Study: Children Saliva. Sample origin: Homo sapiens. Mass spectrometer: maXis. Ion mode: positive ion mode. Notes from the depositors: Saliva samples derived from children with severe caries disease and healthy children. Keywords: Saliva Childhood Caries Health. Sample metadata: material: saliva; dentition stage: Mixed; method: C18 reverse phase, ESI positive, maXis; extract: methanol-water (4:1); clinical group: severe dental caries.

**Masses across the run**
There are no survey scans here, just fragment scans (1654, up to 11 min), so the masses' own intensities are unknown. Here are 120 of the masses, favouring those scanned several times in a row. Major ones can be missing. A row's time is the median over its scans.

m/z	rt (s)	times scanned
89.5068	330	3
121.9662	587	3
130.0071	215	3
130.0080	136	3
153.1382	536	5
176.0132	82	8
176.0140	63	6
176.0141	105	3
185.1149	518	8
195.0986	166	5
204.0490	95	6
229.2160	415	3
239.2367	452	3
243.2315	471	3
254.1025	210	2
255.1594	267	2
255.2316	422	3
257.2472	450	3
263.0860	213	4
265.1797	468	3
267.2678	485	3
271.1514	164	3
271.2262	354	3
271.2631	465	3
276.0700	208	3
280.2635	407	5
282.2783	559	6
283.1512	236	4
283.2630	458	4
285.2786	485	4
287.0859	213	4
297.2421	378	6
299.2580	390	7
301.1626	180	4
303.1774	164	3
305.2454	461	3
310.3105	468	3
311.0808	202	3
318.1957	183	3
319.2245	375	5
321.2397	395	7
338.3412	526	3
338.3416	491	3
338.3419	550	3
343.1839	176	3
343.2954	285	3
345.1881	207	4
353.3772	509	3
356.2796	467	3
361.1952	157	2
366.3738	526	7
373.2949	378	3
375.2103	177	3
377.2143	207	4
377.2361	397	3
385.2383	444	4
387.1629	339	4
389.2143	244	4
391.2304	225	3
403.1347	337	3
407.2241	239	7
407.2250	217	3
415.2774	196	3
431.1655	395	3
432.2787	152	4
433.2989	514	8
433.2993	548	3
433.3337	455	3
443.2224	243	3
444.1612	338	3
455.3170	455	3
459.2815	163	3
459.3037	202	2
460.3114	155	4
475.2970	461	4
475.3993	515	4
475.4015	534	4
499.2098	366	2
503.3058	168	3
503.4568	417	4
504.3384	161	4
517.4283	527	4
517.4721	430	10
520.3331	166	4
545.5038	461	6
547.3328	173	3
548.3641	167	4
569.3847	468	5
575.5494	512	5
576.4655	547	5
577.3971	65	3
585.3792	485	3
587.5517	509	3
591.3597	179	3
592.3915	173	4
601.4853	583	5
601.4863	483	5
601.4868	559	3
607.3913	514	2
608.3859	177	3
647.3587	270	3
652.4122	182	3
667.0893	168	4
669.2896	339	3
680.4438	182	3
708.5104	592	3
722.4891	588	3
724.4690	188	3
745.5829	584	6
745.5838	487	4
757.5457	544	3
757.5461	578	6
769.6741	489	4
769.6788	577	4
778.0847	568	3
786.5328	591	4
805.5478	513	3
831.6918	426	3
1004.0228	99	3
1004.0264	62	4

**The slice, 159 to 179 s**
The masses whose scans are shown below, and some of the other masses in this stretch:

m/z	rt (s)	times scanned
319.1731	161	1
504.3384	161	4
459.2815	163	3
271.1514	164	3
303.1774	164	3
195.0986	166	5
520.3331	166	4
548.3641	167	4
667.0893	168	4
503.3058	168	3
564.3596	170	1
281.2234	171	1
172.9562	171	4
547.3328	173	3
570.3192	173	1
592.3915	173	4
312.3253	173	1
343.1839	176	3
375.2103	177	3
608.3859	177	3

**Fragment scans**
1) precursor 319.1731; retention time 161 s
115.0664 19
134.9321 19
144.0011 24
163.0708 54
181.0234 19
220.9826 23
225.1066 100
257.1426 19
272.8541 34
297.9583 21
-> Ion formula C11H23N6O5+; adduct and structure open. A better scan would help confirm this. Much of the strong signal is not assigned to this ion.

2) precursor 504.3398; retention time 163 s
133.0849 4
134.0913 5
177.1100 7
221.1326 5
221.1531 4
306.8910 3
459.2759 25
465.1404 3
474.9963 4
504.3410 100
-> Best ion formula, uncertain: C22H50NO11+. This spectrum alone may not be enough to confirm it.

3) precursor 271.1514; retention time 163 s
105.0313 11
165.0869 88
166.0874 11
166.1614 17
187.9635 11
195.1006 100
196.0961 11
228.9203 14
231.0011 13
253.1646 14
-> Best ion formula, uncertain: C10H19N6O3+. Another ion of the same compound would help confirm this.

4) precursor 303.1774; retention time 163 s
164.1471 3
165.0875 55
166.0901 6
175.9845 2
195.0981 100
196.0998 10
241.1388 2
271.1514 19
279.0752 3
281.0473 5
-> Precursor loses CH4O to 271.1514. Best ion formula, uncertain: C11H23N6O4+. A better scan would help confirm this.

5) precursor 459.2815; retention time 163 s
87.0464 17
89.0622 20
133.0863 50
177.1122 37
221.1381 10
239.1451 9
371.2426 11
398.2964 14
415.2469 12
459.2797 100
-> Assigned product ions: 221.1381 C10H21O5+, 177.1122 C8H17O4+, 133.0863 C6H13O3+. [M+H]+ of C20H42O11, probably decaethylene glycol, OCCOCCOCCOCCOCCOCCOCCOCCOCCOCCO.

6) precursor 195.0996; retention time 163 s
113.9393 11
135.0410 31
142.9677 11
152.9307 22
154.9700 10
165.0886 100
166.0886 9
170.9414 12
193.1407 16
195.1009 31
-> Precursor loses CH2O to 165.0886. Best ion formula, uncertain: C9H16NaO3+.

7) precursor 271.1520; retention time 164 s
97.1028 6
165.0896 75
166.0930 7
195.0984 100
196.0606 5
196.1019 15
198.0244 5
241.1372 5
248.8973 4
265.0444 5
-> Best ion formula, uncertain: C10H19N6O3+. Another ion of the same compound would help confirm this.

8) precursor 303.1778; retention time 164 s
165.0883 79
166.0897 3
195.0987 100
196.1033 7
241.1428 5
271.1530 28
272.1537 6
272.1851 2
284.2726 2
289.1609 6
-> Ion formula C11H23N6O4+; adduct and structure open.

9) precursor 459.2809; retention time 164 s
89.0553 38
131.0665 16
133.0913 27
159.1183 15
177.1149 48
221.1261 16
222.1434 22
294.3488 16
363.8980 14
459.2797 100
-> Best ion formula, uncertain: C20H43O11+. Much of the strong signal is not assigned to this ion.

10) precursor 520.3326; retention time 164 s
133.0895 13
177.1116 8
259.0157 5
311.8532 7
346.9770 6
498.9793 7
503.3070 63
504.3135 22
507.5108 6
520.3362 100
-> Precursor loses NH3 to 503.3070. Ion formula C22H50NO12+; adduct and structure open. Class: Organooxygen compounds. A better scan would help confirm this.

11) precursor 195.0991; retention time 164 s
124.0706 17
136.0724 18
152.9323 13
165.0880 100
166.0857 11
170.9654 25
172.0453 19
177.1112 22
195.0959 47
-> Precursor loses CH2O to 165.0880. Best ion formula, uncertain: C9H16NaO3+. A better scan would help confirm this.

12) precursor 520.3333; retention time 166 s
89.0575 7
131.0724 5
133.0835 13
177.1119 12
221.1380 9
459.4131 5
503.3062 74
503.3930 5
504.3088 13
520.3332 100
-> Precursor loses NH3 to 503.3062. Best ion formula, uncertain: C22H50NO12+. Another ion of the same compound would help confirm this.

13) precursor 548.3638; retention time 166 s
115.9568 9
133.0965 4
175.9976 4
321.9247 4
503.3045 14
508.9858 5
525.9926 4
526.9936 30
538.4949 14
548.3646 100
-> Precursor loses C2H7N to 503.3045. By mass alone: 133.0965 C5H13N2O2+.

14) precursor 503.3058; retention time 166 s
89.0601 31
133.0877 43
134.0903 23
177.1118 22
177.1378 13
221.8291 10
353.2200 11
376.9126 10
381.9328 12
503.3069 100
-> Ion formula C22H47O12+; adduct and structure open.

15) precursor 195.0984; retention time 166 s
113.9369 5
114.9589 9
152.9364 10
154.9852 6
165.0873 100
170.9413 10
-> Precursor loses CH2O to 165.0873. Best ion formula, uncertain: C9H16NaO3+. A better scan would help confirm this.

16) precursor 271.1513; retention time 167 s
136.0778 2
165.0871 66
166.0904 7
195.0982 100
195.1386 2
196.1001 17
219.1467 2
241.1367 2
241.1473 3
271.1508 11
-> Best ion formula, uncertain: C10H19N6O3+. Another ion of the same compound would help confirm this.

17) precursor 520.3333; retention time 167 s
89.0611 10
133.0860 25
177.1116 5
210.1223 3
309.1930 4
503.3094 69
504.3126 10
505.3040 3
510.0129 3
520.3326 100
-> Ion formula C22H50NO12+; adduct and structure open. Another ion of the same compound would help confirm this.

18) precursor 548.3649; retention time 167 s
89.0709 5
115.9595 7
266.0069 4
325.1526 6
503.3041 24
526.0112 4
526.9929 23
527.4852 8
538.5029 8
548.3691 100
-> Precursor loses C2H7N to 503.3041. By mass alone: 89.0709 C3H9N2O+.

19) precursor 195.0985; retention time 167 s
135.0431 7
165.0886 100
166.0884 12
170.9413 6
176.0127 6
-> Precursor loses CH2O to 165.0886. Best ion formula, uncertain: C9H16NaO3+. A better scan would help confirm this.

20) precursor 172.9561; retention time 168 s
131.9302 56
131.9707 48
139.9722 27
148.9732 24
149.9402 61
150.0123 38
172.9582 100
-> Reads as inorganic or metal-containing ion.

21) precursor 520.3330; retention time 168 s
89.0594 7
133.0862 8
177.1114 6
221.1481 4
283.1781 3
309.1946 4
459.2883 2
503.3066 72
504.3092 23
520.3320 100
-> Precursor loses NH3 to 503.3066. Assigned product ions: 503.3066 C22H47O12+, 177.1114 C8H17O4+, 133.0862 C6H13O3+, 89.0594 C4H9O2+. [M+NH4]+ of C22H46O12, probably undecaethylene glycol, OCCOCCOCCOCCOCCOCCOCCOCCOCCOCCOCCO.
Chance of each structure for C22H46O12 [M+NH4]+: 0.82 undecaethylene glycol, OCCOCCOCCOCCOCCOCCOCCOCCOCCOCCOCCO; 0.18 not listed

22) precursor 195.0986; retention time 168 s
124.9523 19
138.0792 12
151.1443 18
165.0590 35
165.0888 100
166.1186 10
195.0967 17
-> Precursor loses CH2O to 165.0888. Best ion formula, uncertain: C9H16NaO3+. A better scan would help confirm this.

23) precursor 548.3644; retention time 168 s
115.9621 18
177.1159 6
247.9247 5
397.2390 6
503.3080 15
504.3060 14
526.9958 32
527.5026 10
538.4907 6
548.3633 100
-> Precursor loses C2H7N to 503.3080. Best ion formula, uncertain: C24H54NO12+. This spectrum alone may not be enough to confirm it.

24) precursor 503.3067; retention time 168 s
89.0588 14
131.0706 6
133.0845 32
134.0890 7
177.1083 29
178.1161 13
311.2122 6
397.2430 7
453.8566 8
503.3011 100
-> Elutes with scan 21, and the two masses fit one molecule, C22H46O12, as [M+NH4]+ there and [M+H]+ here. Without that clue: By mass alone: 131.0706 C6H11O3+, 89.0588 C4H9O2+. Possible markers: 89.0588 (polyethylene glycol unit).

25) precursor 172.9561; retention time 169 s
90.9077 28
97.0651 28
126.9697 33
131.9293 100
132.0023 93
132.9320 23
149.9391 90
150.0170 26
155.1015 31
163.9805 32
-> Reads as inorganic or metal-containing ion.

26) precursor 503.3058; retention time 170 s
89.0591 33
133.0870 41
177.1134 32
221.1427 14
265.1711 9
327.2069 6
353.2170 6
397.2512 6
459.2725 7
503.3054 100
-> Comes out with scan 21, and the two masses fit one molecule, C22H46O12, as [M+NH4]+ there and [M+H]+ here. So this ion is probably C22H47O12+.

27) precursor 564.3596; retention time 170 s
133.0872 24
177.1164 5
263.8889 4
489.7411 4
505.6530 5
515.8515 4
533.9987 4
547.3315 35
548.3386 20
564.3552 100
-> Precursor loses NH3 to 547.3315. Tentatively dodecaethylene glycol, OCCOCCOCCOCCOCCOCCOCCOCCOCCOCCOCCOCCO or a related isomer (C24H50O13, [M+NH4]+).

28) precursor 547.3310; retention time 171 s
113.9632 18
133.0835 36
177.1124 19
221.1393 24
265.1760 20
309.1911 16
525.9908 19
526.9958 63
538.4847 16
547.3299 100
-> Appears at about the same time as scan 27, and together they fit one molecule, C24H50O13, as [M+NH4]+ there and [M+H]+ here. The ion is then C24H51O13+.

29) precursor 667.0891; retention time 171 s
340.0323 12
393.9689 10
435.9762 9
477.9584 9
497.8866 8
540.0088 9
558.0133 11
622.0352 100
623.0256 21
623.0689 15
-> No confident match or formula.

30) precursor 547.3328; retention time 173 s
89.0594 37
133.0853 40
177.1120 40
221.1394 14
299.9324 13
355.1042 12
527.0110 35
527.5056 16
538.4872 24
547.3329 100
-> Elutes with scan 27, and together they fit one molecule, C24H50O13, as [M+NH4]+ there and [M+H]+ here. Peaks explained: 221.1394 C10H21O5+, 177.1120 C8H17O4+, 133.0853 C6H13O3+, 89.0594 C4H9O2+. [M+H]+ of C24H50O13; probably dodecaethylene glycol, OCCOCCOCCOCCOCCOCCOCCOCCOCCOCCOCCOCCO or a near isomer.

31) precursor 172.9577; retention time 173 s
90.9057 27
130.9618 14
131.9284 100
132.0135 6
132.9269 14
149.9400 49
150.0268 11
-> Reads as inorganic or metal-containing ion.

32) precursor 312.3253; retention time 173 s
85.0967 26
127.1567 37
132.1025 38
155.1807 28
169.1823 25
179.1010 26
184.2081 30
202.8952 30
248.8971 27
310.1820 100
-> Best ion formula, uncertain: C20H42NO+. A better scan would help confirm this. Much of the strong signal is not assigned to this ion.

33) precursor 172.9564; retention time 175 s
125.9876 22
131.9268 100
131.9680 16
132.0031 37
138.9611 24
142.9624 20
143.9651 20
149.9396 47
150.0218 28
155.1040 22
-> Reads as inorganic or metal-containing ion. A better scan would help confirm this.

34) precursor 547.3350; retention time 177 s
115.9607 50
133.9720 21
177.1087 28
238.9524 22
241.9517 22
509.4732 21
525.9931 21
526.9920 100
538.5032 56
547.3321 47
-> Comes out with scan 27, and together they fit one molecule, C24H50O13, as [M+NH4]+ there and [M+H]+ here. The ion is then C24H51O13+.

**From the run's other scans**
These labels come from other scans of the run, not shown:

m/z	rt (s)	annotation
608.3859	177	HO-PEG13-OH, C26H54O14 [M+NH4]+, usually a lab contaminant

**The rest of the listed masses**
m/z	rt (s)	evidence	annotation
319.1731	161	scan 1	probably C11H23N6O5+ (the spectrum may be mixed)
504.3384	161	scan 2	tentatively C22H50NO11+, in a PEG-type series, so probably a contaminant
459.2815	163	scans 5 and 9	likely decaethylene glycol, C20H42O11 [M+H]+, usually a lab contaminant
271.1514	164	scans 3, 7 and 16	tentatively C10H19N6O3+
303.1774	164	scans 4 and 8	tentatively C11H23N6O4+
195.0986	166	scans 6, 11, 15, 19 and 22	tentatively C9H16NaO3+
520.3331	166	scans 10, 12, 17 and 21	likely undecaethylene glycol, C22H46O12 [M+NH4]+, usually a lab contaminant
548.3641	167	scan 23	tentatively C24H54NO12+, in a PEG-type series, so probably a contaminant
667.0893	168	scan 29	not assigned
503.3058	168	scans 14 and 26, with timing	probably [M+H]+ of the molecule that gives 520.3331 (likely undecaethylene glycol), usually a lab contaminant
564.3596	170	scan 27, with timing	probably [M+NH4]+ of the molecule that gives 547.3328 (likely dodecaethylene glycol or an isomer), usually a lab contaminant
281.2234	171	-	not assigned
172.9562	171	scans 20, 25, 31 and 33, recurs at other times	probably an inorganic or metal-containing ion (perhaps background, or a peak's tail)
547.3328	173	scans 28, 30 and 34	likely dodecaethylene glycol or an isomer, C24H50O13 [M+H]+, usually a lab contaminant
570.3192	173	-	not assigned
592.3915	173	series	probably an ethoxylated polymer, one of a series 44.026 Da apart in neutral mass
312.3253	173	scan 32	tentatively C20H42NO+ (the spectrum may be mixed)
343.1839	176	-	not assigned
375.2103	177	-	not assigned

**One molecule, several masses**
- At 166 s, 2 masses probably come from one molecule, likely undecaethylene glycol (C22H46O12), usually a lab contaminant: 520.3331 [M+NH4]+ and 503.3058 [M+H]+.
- At 173 s, 2 masses probably come from one molecule, likely dodecaethylene glycol or an isomer (C24H50O13), usually a lab contaminant: 547.3328 [M+H]+ and 564.3596 [M+NH4]+.